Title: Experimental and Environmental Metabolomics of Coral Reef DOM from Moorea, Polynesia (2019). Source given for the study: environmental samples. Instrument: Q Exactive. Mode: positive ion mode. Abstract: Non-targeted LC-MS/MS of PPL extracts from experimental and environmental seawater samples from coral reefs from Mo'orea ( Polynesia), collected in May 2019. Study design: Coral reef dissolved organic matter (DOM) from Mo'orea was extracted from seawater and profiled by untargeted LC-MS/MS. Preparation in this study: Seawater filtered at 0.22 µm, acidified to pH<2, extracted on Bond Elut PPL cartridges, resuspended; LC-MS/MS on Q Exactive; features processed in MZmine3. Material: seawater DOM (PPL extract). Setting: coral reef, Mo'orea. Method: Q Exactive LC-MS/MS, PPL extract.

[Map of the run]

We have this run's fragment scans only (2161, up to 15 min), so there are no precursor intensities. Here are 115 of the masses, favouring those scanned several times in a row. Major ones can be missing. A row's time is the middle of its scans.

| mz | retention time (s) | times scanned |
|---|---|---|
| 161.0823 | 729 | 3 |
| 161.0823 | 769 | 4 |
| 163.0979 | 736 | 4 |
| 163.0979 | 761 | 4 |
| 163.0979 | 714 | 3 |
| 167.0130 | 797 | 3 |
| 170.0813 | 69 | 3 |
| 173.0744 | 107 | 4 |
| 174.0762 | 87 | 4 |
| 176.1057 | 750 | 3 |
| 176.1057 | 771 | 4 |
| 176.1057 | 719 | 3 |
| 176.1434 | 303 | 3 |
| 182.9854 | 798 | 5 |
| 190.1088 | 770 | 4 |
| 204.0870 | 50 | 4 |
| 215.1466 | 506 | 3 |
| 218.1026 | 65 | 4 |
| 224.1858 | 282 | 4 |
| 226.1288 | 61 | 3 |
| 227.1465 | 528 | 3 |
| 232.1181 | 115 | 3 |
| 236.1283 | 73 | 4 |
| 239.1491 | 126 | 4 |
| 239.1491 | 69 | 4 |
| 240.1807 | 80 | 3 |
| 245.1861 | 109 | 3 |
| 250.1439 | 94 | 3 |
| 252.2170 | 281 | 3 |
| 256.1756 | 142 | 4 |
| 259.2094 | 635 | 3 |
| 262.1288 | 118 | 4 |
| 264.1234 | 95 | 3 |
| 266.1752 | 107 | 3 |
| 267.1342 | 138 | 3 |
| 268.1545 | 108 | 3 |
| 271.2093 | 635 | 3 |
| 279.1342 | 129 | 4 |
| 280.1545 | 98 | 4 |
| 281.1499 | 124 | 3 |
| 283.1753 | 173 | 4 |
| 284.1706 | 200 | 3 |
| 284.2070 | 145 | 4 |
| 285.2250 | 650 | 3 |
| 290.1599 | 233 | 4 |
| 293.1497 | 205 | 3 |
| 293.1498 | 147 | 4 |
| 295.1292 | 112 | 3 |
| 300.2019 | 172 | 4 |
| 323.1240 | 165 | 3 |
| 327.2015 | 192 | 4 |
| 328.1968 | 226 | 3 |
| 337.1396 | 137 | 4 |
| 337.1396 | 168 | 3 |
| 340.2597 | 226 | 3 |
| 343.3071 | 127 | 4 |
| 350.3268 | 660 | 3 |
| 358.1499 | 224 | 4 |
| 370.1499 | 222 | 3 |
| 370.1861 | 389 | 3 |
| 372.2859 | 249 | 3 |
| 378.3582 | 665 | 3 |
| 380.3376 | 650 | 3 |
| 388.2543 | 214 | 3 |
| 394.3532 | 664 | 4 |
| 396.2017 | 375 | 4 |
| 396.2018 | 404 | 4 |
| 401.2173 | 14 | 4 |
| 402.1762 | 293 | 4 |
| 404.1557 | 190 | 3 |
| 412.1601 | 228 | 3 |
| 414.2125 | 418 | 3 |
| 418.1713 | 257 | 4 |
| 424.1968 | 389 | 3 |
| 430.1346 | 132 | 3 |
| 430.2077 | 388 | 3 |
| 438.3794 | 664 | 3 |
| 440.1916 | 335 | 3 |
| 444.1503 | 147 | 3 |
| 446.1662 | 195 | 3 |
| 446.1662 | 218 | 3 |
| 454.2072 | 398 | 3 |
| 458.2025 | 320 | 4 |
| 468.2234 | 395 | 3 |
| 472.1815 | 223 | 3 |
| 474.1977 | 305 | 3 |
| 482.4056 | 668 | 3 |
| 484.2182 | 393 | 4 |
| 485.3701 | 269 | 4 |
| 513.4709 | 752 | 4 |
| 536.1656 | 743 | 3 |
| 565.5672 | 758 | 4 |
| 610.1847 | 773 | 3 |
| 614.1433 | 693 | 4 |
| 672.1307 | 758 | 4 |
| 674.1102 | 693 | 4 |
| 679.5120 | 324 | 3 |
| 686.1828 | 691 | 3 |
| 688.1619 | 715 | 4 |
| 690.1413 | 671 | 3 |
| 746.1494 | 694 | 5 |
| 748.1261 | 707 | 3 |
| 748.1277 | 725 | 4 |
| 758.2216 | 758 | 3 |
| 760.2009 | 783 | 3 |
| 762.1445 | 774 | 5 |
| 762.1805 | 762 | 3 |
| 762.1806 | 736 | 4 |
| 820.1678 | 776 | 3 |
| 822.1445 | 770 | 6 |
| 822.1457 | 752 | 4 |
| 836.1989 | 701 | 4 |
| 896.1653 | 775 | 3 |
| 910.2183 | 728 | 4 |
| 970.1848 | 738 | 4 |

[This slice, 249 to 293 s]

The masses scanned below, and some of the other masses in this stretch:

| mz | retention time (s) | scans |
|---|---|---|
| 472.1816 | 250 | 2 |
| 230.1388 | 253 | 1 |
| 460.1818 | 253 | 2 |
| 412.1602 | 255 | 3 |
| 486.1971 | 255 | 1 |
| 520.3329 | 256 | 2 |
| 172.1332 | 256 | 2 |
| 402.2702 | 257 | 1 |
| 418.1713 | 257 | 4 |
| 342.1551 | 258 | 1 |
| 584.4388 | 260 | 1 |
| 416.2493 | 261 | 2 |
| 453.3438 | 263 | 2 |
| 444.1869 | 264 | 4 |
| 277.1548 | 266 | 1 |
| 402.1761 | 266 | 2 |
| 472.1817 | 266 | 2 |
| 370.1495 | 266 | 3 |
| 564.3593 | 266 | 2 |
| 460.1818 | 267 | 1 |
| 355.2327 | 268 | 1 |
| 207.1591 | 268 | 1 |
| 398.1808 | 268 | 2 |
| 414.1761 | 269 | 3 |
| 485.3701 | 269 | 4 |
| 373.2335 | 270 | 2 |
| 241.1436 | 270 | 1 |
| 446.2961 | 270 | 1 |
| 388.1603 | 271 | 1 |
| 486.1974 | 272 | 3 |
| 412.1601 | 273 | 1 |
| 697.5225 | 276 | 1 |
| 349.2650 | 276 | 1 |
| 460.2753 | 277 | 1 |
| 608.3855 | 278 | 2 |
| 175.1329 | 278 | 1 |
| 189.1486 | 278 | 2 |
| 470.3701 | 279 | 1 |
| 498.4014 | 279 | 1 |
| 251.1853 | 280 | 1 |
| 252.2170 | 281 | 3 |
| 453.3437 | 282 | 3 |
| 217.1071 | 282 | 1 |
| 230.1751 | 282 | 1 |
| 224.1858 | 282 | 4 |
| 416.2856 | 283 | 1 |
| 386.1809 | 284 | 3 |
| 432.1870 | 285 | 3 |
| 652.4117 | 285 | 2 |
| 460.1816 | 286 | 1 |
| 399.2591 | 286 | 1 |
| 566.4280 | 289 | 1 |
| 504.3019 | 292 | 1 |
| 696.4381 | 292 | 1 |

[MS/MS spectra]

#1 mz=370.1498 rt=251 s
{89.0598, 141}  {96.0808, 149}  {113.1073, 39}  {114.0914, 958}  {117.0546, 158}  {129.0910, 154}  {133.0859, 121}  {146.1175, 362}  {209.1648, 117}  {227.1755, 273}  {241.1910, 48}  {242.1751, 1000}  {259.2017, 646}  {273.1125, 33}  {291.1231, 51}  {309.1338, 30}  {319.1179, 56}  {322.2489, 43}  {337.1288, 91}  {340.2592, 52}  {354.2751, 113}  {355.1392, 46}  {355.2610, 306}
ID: Best ion formula, uncertain: C17H24NO8+. This scan alone may not settle the call.

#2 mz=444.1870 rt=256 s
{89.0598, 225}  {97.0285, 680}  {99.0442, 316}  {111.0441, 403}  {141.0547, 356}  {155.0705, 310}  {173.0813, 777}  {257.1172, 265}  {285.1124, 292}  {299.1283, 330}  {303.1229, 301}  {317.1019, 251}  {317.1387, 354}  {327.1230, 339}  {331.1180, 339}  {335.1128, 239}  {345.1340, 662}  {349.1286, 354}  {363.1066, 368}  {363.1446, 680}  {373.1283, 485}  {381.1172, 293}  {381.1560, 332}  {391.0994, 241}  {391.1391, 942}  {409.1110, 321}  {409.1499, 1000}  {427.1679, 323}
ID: Ion C20H30NO10+, likely [M+NH4]+ of C20H26O10; structure open.
Annotated peaks: 409.1499 = C20H25O9+ (H2O + NH3 lost) | 391.1391 = C20H23O8+ (2 H2O + NH3 lost) | 381.1560 = C19H25O8+ (CH5NO2 lost) | 381.1172 = C18H21O9+ | 373.1283 = C20H21O7+ | 363.1446 = C19H23O7+ | 363.1066 = C18H19O8+ | 349.1286 = C18H21O7+ | 345.1340 = C19H21O6+ | 335.1128 = C17H19O7+ | 331.1180 = C18H19O6+ | 327.1230 = C19H19O5+ | 317.1387 = C18H21O5+ | 317.1019 = C17H17O6+ | 303.1229 = C17H19O5+ | 299.1283 = C18H19O4+ | 285.1124 = C17H17O4+ | 173.0813 = C8H13O4+ | 155.0705 = C8H11O3+ | 141.0547 = C7H9O3+ | 111.0441 = C6H7O2+ | 99.0442 = C5H7O2+ | 97.0285 = C5H5O2+ | 89.0598 = C4H9O2+

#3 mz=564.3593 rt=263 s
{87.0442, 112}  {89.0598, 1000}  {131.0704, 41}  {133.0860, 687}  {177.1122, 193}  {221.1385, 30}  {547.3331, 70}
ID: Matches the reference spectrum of dodecaethylene glycol. Formula C24H50O13, ion [M+NH4]+, structure OCCOCCOCCOCCOCCOCCOCCOCCOCCOCCOCCOCCO. Belongs to Organic oxygen compounds > Organooxygen compounds.
Annotated peaks: 547.3331 = C24H51O13+ (NH3 lost) | 221.1385 = C10H21O5+ (*CCOCCOCCOCCOCCO) | 177.1122 = C8H17O4+ (*CCOCCOCCOCCO) | 133.0860 = C6H13O3+ (*CCOCCOCCO) | 131.0704 = C6H11O3+ | 89.0598 = C4H9O2+ (*CCOCCO) | 87.0442 = C4H7O2+

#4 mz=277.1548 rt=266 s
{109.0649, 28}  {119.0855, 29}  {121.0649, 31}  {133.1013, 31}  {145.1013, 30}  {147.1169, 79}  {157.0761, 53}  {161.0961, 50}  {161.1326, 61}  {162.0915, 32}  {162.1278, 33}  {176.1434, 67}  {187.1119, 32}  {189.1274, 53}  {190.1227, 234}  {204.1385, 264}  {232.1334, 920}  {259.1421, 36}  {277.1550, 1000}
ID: Ion C15H21N2O3+, likely [M+H]+ of C15H20N2O3; structure open.
Annotated peaks: 277.1550 = C15H21N2O3+ precursor | 232.1334 = C14H18NO2+ (CH3NO lost) | 204.1385 = C13H18NO+ (C2H3NO2 lost) | 190.1227 = C12H16NO+ (C3H5NO2 lost) | 189.1274 = C13H17O+ (C2H4N2O2 lost) | 176.1434 = C12H18N+ | 161.1326 = C12H17+ | 161.0961 = C11H13O+ | 157.0761 = C10H9N2+ | 147.1169 = C11H15+

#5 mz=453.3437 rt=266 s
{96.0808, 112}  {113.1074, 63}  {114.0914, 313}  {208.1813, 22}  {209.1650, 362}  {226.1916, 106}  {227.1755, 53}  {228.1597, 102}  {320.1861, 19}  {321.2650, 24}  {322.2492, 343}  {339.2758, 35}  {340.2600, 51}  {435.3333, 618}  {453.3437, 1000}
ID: Composition C24H45N4O4+; not identified further. Likely class: Lactams.
Annotated peaks: 453.3437 = C24H45N4O4+ precursor | 435.3333 = C24H43N4O3+ (H2O lost) | 340.2600 = C18H34N3O3+ | 339.2758 = C18H35N4O2+ | 322.2492 = C18H32N3O2+ | 228.1597 = C12H22NO3+ | 227.1755 = C12H23N2O2+ | 226.1916 = C12H24N3O+ | 209.1650 = C12H21N2O+ | 114.0914 = C6H12NO+ | 113.1074 = C6H13N2+ | 96.0808 = C6H10N+

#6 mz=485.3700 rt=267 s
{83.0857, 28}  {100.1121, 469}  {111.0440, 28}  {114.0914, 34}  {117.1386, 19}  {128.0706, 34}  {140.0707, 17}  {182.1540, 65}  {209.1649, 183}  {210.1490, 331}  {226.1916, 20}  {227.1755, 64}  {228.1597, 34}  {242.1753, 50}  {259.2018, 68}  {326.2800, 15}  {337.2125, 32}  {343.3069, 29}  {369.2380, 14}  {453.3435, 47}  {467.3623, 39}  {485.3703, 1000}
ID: Ion C25H49N4O5+, likely [M+H]+ of C25H48N4O5; structure open. Likely class: Carboxylic acids and derivatives.
Annotated peaks: 485.3703 = C25H49N4O5+ precursor | 453.3435 = C24H45N4O4+ (CH4O lost) | 343.3069 = C18H39N4O2+ | 259.2018 = C13H27N2O3+ | 242.1753 = C13H24NO3+ | 228.1597 = C12H22NO3+ | 227.1755 = C12H23N2O2+ | 226.1916 = C12H24N3O+ | 210.1490 = C12H20NO2+ | 209.1649 = C12H21N2O+ | 182.1540 = C11H20NO+ | 128.0706 = C6H10NO2+ | 117.1386 = C6H17N2+ | 114.0914 = C6H12NO+ | 111.0440 = C6H7O2+ | 100.1121 = C6H14N+ | 83.0857 = C6H11+

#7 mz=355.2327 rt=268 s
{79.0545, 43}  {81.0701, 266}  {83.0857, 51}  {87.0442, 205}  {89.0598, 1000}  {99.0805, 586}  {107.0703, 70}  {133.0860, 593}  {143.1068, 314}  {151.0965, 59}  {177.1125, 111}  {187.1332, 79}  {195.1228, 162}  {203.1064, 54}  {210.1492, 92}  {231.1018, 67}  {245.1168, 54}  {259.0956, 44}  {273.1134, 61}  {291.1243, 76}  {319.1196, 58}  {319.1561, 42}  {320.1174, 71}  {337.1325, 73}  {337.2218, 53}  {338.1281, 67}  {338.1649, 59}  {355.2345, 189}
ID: Ion C16H35O8+, likely [M+H]+ of C16H34O8; structure open.
Annotated peaks: 355.2345 = C16H35O8+ precursor | 337.2218 = C16H33O7+ (H2O lost) | 195.1228 = C8H19O5+ | 187.1332 = C10H19O3+ | 177.1125 = C8H17O4+ | 151.0965 = C6H15O4+ | 143.1068 = C8H15O2+ | 133.0860 = C6H13O3+ | 107.0703 = C4H11O3+ | 99.0805 = C6H11O+ | 89.0598 = C4H9O2+ | 87.0442 = C4H7O2+ | 83.0857 = C6H11+ | 81.0701 = C6H9+ | 79.0545 = C6H7+

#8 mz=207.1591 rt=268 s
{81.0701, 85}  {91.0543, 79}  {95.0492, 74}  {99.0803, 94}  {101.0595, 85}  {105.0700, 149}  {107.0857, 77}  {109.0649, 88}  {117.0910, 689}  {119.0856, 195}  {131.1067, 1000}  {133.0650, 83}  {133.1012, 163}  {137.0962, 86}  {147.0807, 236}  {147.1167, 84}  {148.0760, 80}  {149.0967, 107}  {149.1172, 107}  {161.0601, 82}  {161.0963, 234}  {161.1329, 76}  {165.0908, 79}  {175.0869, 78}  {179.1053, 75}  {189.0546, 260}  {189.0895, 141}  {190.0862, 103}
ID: Ion C10H23O4+, likely [M+H]+ of C10H22O4; structure open. Likely class: Organooxygen compounds.
Annotated peaks: 149.1172 = C7H17O3+ (C3H6O lost) | 137.0962 = C9H13O+ | 131.1067 = C7H15O2+ (C3H8O2 lost) | 119.0856 = C9H11+ | 117.0910 = C6H13O2+ (C4H10O2 lost) | 109.0649 = C7H9O+ | 107.0857 = C8H11+ | 105.0700 = C8H9+ | 101.0595 = C5H9O2+ | 99.0803 = C6H11O+ | 95.0492 = C6H7O+ | 91.0543 = C7H7+ | 81.0701 = C6H9+

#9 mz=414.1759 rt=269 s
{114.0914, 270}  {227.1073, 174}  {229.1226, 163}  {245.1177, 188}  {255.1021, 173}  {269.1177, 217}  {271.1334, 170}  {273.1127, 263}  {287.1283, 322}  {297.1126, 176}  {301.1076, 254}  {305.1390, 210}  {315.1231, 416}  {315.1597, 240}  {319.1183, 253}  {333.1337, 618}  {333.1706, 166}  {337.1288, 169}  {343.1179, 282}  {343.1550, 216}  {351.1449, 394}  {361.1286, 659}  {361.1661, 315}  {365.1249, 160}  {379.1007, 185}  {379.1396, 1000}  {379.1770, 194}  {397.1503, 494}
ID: Composition C19H28NO9+; not identified further.
Annotated peaks: 397.1503 = C19H25O9+ (NH3 lost) | 379.1396 = C19H23O8+ (H2O + NH3 lost) | 365.1249 = C18H21O8+ | 361.1286 = C19H21O7+ (2 H2O + NH3 lost) | 351.1449 = C18H23O7+ (CH5NO2 lost) | 343.1179 = C19H19O6+ | 337.1288 = C17H21O7+ (C2H7NO2 lost) | 333.1337 = C18H21O6+ | 319.1183 = C17H19O6+ | 315.1231 = C18H19O5+ | 305.1390 = C17H21O5+ | 301.1076 = C17H17O5+ | 297.1126 = C18H17O4+ | 287.1283 = C17H19O4+ | 273.1127 = C16H17O4+ | 271.1334 = C17H19O3+ | 269.1177 = C17H17O3+ | 255.1021 = C16H15O3+ | 245.1177 = C15H17O3+ | 229.1226 = C15H17O2+ | 227.1073 = C15H15O2+

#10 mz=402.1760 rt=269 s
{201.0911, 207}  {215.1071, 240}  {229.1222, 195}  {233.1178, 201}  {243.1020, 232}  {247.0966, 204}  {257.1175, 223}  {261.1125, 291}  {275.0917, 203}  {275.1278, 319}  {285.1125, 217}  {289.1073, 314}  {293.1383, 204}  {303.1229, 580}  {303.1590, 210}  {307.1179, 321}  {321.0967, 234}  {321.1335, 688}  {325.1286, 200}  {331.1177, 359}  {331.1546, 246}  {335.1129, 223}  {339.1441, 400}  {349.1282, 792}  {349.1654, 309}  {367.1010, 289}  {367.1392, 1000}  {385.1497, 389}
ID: Ion C18H28NO9+, likely [M+NH4]+ of C18H24O9; structure open.
Annotated peaks: 385.1497 = C18H25O9+ (NH3 lost) | 367.1392 = C18H23O8+ (H2O + NH3 lost) | 349.1282 = C18H21O7+ (2 H2O + NH3 lost) | 339.1441 = C17H23O7+ (CH5NO2 lost) | 335.1129 = C17H19O7+ | 331.1177 = C18H19O6+ | 325.1286 = C16H21O7+ (C2H7NO2 lost) | 321.1335 = C17H21O6+ | 321.0967 = C16H17O7+ | 307.1179 = C16H19O6+ | 303.1229 = C17H19O5+ | 293.1383 = C16H21O5+ | 289.1073 = C16H17O5+ | 285.1125 = C17H17O4+ | 275.1278 = C16H19O4+ | 275.0917 = C15H15O5+ | 261.1125 = C15H17O4+ | 257.1175 = C16H17O3+ | 243.1020 = C15H15O3+ | 233.1178 = C14H17O3+ | 229.1222 = C15H17O2+ | 215.1071 = C14H15O2+ | 201.0911 = C13H13O2+

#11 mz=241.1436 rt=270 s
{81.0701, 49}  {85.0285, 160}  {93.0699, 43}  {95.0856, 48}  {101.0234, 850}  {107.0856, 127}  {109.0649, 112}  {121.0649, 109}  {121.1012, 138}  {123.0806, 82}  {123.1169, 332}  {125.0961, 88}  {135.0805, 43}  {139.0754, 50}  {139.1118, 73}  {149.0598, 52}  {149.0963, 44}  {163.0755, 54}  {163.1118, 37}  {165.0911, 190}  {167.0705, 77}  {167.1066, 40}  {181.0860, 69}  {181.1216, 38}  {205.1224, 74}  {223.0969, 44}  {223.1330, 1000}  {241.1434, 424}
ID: Ion C13H21O4+, likely [M+H]+ of C13H20O4; structure open.
Annotated peaks: 241.1434 = C13H21O4+ precursor | 223.1330 = C13H19O3+ (H2O lost) | 205.1224 = C13H17O2+ (2 H2O lost) | 181.0860 = C10H13O3+ (C3H8O lost) | 167.1066 = C10H15O2+ (C3H6O2 lost) | 167.0705 = C9H11O3+ (C4H10O lost) | 165.0911 = C10H13O2+ (C3H8O2 lost) | 163.0755 = C10H11O2+ | 149.0963 = C10H13O+ (C3H8O3 lost) | 139.1118 = C9H15O+ | 139.0754 = C8H11O2+ | 135.0805 = C9H11O+ | 125.0961 = C8H13O+ | 123.1169 = C9H15+ | 123.0806 = C8H11O+ | 121.1012 = C9H13+ | 121.0649 = C8H9O+ | 109.0649 = C7H9O+ | 107.0856 = C8H11+ | 101.0234 = C4H5O3+ | 95.0856 = C7H11+ | 93.0699 = C7H9+ | 85.0285 = C4H5O2+ | 81.0701 = C6H9+

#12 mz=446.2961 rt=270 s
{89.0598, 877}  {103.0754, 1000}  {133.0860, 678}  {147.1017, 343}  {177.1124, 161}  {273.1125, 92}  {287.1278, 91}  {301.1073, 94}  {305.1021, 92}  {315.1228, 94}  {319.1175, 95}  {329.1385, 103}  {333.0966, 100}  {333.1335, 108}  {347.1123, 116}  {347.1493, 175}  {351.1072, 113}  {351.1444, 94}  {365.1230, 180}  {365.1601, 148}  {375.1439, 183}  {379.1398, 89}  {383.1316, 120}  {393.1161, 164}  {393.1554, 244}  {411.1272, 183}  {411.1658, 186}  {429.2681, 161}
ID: Ion C19H44NO10+, likely [M+NH4]+ of C19H40O10; structure open. Likely class: Organooxygen compounds.
Candidates for C19H40O10 [M+NH4]+, with the chance of each: 25% nonaethylene glycol monomethyl ether, COCCOCCOCCOCCOCCOCCOCCOCCOCCO | 75% none of these
Annotated peaks: 177.1124 = C8H17O4+ | 147.1017 = C7H15O3+ | 133.0860 = C6H13O3+ | 103.0754 = C5H11O2+ | 89.0598 = C4H9O2+

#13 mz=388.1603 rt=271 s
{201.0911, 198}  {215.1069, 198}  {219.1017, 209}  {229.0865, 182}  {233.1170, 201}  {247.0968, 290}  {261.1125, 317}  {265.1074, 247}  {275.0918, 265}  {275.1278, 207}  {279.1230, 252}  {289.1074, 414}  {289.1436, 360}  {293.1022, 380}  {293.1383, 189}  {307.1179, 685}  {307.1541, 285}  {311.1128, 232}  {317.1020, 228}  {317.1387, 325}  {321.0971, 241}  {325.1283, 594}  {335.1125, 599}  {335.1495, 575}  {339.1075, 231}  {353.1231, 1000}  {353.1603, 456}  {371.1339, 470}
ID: Ion C17H26NO9+, likely [M+NH4]+ of C17H22O9; structure open. Likely class: Prenol lipids.
Annotated peaks: 371.1339 = C17H23O9+ (NH3 lost) | 353.1231 = C17H21O8+ (H2O + NH3 lost) | 339.1075 = C16H19O8+ | 335.1125 = C17H19O7+ (2 H2O + NH3 lost) | 325.1283 = C16H21O7+ (CH5NO2 lost) | 321.0971 = C16H17O7+ | 317.1020 = C17H17O6+ | 311.1128 = C15H19O7+ (C2H7NO2 lost) | 307.1179 = C16H19O6+ | 293.1383 = C16H21O5+ (CH5NO4 lost) | 293.1022 = C15H17O6+ | 289.1074 = C16H17O5+ | 279.1230 = C15H19O5+ | 275.1278 = C16H19O4+ | 275.0918 = C15H15O5+ | 265.1074 = C14H17O5+ | 261.1125 = C15H17O4+ | 247.0968 = C14H15O4+ | 233.1170 = C14H17O3+ | 229.0865 = C14H13O3+ | 219.1017 = C13H15O3+ | 215.1069 = C14H15O2+ | 201.0911 = C13H13O2+

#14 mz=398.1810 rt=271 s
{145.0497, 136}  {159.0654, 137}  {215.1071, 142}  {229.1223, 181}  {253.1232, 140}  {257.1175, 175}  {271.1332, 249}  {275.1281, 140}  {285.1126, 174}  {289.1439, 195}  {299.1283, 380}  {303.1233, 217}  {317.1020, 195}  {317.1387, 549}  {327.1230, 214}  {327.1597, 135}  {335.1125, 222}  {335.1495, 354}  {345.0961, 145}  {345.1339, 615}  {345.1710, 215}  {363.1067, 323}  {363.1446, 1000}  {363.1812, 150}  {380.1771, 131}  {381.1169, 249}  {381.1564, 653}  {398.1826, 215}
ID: Ion C19H28NO8+, likely [M+NH4]+ of C19H24O8; structure open.
Annotated peaks: 398.1826 = C19H28NO8+ precursor | 363.1446 = C19H23O7+ (H2O + NH3 lost) | 345.1339 = C19H21O6+ (2 H2O + NH3 lost) | 335.1495 = C18H23O6+ (CH5NO2 lost) | 335.1125 = C17H19O7+ | 327.1230 = C19H19O5+ | 317.1387 = C18H21O5+ | 317.1020 = C17H17O6+ | 303.1233 = C17H19O5+ | 299.1283 = C18H19O4+ | 289.1439 = C17H21O4+ | 285.1126 = C17H17O4+ | 275.1281 = C16H19O4+ | 271.1332 = C17H19O3+ | 257.1175 = C16H17O3+ | 253.1232 = C17H17O2+ | 229.1223 = C15H17O2+ | 215.1071 = C14H15O2+ | 159.0654 = C7H11O4+ | 145.0497 = C6H9O4+

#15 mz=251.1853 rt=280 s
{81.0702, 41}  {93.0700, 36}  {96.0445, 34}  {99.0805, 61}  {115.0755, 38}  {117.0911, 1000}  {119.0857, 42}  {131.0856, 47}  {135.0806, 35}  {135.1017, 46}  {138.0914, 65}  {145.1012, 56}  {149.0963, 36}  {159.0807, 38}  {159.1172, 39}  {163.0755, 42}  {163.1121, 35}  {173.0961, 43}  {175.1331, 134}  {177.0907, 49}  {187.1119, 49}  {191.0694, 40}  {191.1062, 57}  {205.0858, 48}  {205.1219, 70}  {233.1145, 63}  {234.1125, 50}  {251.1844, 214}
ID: Ion C12H27O5+, likely [M+H]+ of C12H26O5; structure open. Likely class: Organooxygen compounds.
Annotated peaks: 251.1844 = C12H27O5+ precursor | 175.1331 = C9H19O3+ (C3H8O2 lost) | 135.1017 = C6H15O3+ | 131.0856 = C10H11+ | 119.0857 = C9H11+ | 117.0911 = C6H13O2+ | 99.0805 = C6H11O+ | 81.0702 = C6H9+

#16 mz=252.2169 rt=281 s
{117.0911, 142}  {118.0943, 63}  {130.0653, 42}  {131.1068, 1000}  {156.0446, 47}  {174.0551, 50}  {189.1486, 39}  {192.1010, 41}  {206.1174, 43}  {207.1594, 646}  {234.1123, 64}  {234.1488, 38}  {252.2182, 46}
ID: Ion C12H30NO4+, likely [M+NH4]+ of C12H26O4; structure open. Likely class: Organooxygen compounds.
Annotated peaks: 252.2182 = C12H30NO4+ precursor | 207.1594 = C10H23O4+ (C2H7N lost) | 131.1068 = C7H15O2+ | 117.0911 = C6H13O2+

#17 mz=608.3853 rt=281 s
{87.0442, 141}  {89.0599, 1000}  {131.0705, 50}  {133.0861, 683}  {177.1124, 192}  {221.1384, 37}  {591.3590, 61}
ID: [M+NH4]+ of C26H54O14. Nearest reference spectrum HO-PEG13-OH, OCCOCCOCCOCCOCCOCCOCCOCCOCCOCCOCCOCCOCCO; the fit is partial, so an isomer is as likely.
Annotated peaks: 221.1384 = C10H21O5+ | 177.1124 = C8H17O4+ | 133.0861 = C6H13O3+ | 89.0599 = C4H9O2+ | 87.0442 = C4H7O2+

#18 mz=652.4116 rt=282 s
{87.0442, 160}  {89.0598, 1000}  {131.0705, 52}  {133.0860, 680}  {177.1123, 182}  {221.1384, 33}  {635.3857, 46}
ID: Formula C28H58O15, ion [M+NH4]+. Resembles HO-PEG14-OH (OCCOCCOCCOCCOCCOCCOCCOCCOCCOCCOCCOCCOCCOCCO) but not peak for peak; possibly an isomer.
Annotated peaks: 635.3857 = C28H59O15+ (NH3 lost) | 221.1384 = C10H21O5+ | 177.1123 = C8H17O4+ | 133.0860 = C6H13O3+ | 131.0705 = C6H11O3+ | 89.0598 = C4H9O2+ | 87.0442 = C4H7O2+

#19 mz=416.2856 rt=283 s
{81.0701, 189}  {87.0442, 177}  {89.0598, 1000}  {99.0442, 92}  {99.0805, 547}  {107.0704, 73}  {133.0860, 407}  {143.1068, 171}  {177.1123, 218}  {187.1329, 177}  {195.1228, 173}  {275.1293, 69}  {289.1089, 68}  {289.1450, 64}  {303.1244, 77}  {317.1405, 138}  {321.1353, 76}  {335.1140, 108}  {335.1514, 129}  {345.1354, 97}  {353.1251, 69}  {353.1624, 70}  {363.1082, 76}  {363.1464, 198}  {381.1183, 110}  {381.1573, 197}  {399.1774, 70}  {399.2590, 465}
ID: Ion C18H42NO9+, likely [M+NH4]+ of C18H38O9; structure open.
Annotated peaks: 399.2590 = C18H39O9+ (NH3 lost) | 195.1228 = C8H19O5+ | 187.1329 = C10H19O3+ | 177.1123 = C8H17O4+ | 143.1068 = C8H15O2+ | 133.0860 = C6H13O3+ | 107.0704 = C4H11O3+ | 99.0805 = C6H11O+ | 99.0442 = C5H7O2+ | 89.0598 = C4H9O2+ | 87.0442 = C4H7O2+ | 81.0701 = C6H9+

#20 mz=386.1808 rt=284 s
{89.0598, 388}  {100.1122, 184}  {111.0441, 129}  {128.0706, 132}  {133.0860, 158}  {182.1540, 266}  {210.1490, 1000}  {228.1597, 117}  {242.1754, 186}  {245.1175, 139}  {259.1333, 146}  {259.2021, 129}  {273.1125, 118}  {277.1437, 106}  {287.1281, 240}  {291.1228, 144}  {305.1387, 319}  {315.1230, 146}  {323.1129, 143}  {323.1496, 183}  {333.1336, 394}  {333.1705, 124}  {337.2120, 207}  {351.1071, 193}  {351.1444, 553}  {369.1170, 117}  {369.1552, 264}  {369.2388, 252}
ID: Composition C18H28NO8+; not identified further.
Annotated peaks: 369.1552 = C18H25O8+ (NH3 lost) | 351.1444 = C18H23O7+ (H2O + NH3 lost) | 333.1336 = C18H21O6+ (2 H2O + NH3 lost) | 323.1496 = C17H23O6+ (CH5NO2 lost) | 323.1129 = C16H19O7+ | 315.1230 = C18H19O5+ | 305.1387 = C17H21O5+ | 291.1228 = C16H19O5+ | 287.1281 = C17H19O4+ | 277.1437 = C16H21O4+ | 273.1125 = C16H17O4+ | 259.1333 = C16H19O3+ | 245.1175 = C15H17O3+ | 242.1754 = C13H24NO3+ | 228.1597 = C12H22NO3+ | 210.1490 = C12H20NO2+ | 182.1540 = C11H20NO+ | 133.0860 = C6H13O3+ | 111.0441 = C6H7O2+ | 89.0598 = C4H9O2+

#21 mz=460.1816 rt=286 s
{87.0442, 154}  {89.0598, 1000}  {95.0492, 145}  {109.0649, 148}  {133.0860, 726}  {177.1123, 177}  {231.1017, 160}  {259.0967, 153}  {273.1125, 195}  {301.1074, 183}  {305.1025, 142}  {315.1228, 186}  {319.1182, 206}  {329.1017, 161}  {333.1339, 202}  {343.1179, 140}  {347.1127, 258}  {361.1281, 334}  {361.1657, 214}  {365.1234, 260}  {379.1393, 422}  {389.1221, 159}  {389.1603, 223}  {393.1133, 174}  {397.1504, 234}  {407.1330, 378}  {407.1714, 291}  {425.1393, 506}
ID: Ion C20H30NO11+, likely [M+NH4]+ of C20H26O11; structure open.
Annotated peaks: 407.1330 = C20H23O9+ (2 H2O + NH3 lost) | 397.1504 = C19H25O9+ (CH5NO2 lost) | 389.1221 = C20H21O8+ | 379.1393 = C19H23O8+ | 365.1234 = C18H21O8+ | 361.1281 = C19H21O7+ | 347.1127 = C18H19O7+ | 343.1179 = C19H19O6+ | 333.1339 = C18H21O6+ | 329.1017 = C18H17O6+ | 319.1182 = C17H19O6+ | 315.1228 = C18H19O5+ | 301.1074 = C17H17O5+ | 231.1017 = C14H15O3+ | 177.1123 = C8H17O4+ | 133.0860 = C6H13O3+ | 109.0649 = C7H9O+ | 95.0492 = C6H7O+ | 89.0598 = C4H9O2+ | 87.0442 = C4H7O2+

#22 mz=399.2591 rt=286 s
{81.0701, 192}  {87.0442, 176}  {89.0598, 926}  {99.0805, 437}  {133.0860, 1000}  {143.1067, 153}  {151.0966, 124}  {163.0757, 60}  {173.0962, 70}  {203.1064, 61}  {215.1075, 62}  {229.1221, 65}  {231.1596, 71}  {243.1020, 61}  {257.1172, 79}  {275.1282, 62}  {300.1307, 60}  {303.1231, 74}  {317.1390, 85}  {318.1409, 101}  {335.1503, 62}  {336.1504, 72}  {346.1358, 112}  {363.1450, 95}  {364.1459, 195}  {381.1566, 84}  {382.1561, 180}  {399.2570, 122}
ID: Elutes with scan 19, and together they fit one molecule, C18H38O9, as [M+NH4]+ there and [M+H]+ here. So this ion is probably C18H39O9+.
Annotated peaks: 399.2570 = C18H39O9+ precursor | 215.1075 = C14H15O2+ | 203.1064 = C13H15O2+ | 173.0962 = C12H13O+ | 163.0757 = C10H11O2+ | 151.0966 = C6H15O4+ | 143.1067 = C8H15O2+ | 133.0860 = C6H13O3+ | 99.0805 = C6H11O+ | 89.0598 = C4H9O2+ | 87.0442 = C4H7O2+ | 81.0701 = C6H9+

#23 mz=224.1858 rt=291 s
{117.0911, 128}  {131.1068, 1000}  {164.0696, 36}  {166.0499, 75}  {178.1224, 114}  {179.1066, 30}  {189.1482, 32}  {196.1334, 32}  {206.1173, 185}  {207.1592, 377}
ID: Ion C10H26NO4+, likely [M+NH4]+ of C10H22O4; structure open. Likely class: Organooxygen compounds.
Candidates for C10H22O4 [M+NH4]+, with the chance of each: 20% COCC(C)OCC(C)OCC(C)O | 5% 1-[1-(2-methoxypropoxy)propan-2-yloxy]propan-2-ol, COC(C)COCC(C)OCC(C)O | 4% 3-[3-(3-methoxypropoxy)propoxy]propan-1-ol, COCCCOCCCOCCCO | 4% 1-[2-(2-methoxypropoxy)propoxy]propan-2-ol, COC(C)COC(C)COCC(C)O | 67% none of these
Annotated peaks: 207.1592 = C10H23O4+ (NH3 lost) | 131.1068 = C7H15O2+ | 117.0911 = C6H13O2+

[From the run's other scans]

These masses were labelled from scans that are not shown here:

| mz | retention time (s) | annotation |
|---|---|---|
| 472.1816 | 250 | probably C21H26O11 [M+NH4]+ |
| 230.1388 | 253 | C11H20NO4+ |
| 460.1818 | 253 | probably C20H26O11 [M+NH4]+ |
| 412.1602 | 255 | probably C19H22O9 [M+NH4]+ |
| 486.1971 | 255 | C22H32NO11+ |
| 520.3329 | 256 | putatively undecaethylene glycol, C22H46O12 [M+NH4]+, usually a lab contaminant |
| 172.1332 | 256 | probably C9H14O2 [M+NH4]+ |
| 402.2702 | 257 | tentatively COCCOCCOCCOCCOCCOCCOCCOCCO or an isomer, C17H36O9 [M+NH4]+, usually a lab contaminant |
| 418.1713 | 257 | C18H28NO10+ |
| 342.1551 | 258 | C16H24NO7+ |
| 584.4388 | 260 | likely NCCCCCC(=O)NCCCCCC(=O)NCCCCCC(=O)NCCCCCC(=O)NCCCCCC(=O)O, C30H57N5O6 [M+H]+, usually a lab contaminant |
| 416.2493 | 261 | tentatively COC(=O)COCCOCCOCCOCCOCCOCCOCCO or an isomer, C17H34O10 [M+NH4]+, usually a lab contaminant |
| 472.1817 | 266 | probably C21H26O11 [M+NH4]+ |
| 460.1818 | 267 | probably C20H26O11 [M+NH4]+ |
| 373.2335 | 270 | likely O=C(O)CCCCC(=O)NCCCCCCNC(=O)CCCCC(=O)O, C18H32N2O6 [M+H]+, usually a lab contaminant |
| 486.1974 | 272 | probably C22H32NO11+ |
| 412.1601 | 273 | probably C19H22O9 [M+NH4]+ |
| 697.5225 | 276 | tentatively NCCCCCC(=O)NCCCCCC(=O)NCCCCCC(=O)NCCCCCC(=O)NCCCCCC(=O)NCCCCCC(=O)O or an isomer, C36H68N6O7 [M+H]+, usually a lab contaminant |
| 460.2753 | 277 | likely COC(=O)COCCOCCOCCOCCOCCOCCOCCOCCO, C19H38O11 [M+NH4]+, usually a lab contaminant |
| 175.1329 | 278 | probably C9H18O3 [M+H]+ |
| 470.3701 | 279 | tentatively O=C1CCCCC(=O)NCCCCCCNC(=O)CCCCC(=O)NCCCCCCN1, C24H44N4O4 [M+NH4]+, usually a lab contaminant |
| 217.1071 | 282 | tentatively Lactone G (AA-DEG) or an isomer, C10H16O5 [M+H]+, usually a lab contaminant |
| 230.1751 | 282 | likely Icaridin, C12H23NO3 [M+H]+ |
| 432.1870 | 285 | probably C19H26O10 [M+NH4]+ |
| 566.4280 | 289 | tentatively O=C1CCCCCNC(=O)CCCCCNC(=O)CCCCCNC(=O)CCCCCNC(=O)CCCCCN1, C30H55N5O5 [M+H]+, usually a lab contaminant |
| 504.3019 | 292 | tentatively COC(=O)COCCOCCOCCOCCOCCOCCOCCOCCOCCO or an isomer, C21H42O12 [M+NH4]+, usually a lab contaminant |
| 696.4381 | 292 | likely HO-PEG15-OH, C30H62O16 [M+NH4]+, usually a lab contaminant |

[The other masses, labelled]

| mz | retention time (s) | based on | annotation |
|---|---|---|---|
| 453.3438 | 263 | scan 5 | C24H45N4O4+ |
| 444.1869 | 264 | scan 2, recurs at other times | probably C20H26O10 [M+NH4]+ (perhaps background, or a peak's tail) |
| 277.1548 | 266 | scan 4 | probably C15H20N2O3 [M+H]+ |
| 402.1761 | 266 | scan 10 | probably C18H24O9 [M+NH4]+ |
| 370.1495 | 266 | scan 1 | tentatively C17H24NO8+ |
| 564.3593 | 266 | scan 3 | putatively dodecaethylene glycol, C24H50O13 [M+NH4]+, usually a lab contaminant |
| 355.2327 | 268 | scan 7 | probably C16H34O8 [M+H]+ |
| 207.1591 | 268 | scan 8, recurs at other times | probably C10H22O4 [M+H]+ (perhaps background, or a peak's tail) |
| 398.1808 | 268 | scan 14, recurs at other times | probably C19H24O8 [M+NH4]+ (perhaps background, or a peak's tail) |
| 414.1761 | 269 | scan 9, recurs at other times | C19H28NO9+ (perhaps background, or a peak's tail) |
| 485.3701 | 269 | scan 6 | probably C25H48N4O5 [M+H]+ |
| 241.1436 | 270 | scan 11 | probably C13H20O4 [M+H]+ |
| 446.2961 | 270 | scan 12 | probably C19H40O10 [M+NH4]+ |
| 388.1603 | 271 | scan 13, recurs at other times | probably C17H22O9 [M+NH4]+ (perhaps background, or a peak's tail) |
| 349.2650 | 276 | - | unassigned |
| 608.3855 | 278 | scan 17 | tentatively HO-PEG13-OH or an isomer, C26H54O14 [M+NH4]+, usually a lab contaminant |
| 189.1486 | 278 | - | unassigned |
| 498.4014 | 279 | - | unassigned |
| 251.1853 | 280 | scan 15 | probably C12H26O5 [M+H]+ |
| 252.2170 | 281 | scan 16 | probably C12H26O4 [M+NH4]+ |
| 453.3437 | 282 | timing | probably [M+H]+ of the molecule that gives 470.3701 (tentatively O=C1CCCCC(=O)NCCCCCCNC(=O)CCCCC(=O)NCCCCCCN1), usually a lab contaminant |
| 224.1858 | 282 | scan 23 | probably C10H22O4 [M+NH4]+ |
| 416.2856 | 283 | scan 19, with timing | probably [M+NH4]+ of the molecule that gives 399.2591 (C18H38O9) |
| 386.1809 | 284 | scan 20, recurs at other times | C18H28NO8+ (perhaps background, or a peak's tail) |
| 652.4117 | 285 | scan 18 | tentatively HO-PEG14-OH or an isomer, C28H58O15 [M+NH4]+, usually a lab contaminant |
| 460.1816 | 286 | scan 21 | probably C20H26O11 [M+NH4]+ |
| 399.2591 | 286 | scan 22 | probably C18H38O9 [M+H]+ |

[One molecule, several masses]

- At 279 s, 2 masses probably come from one molecule, tentatively O=C1CCCCC(=O)NCCCCCCNC(=O)CCCCC(=O)NCCCCCCN1 (C24H44N4O4), usually a lab contaminant: 470.3701 [M+NH4]+ and 453.3437 [M+H]+.
- At 286 s, 2 masses probably come from one molecule, C18H38O9: 399.2591 [M+H]+ and 416.2856 [M+NH4]+.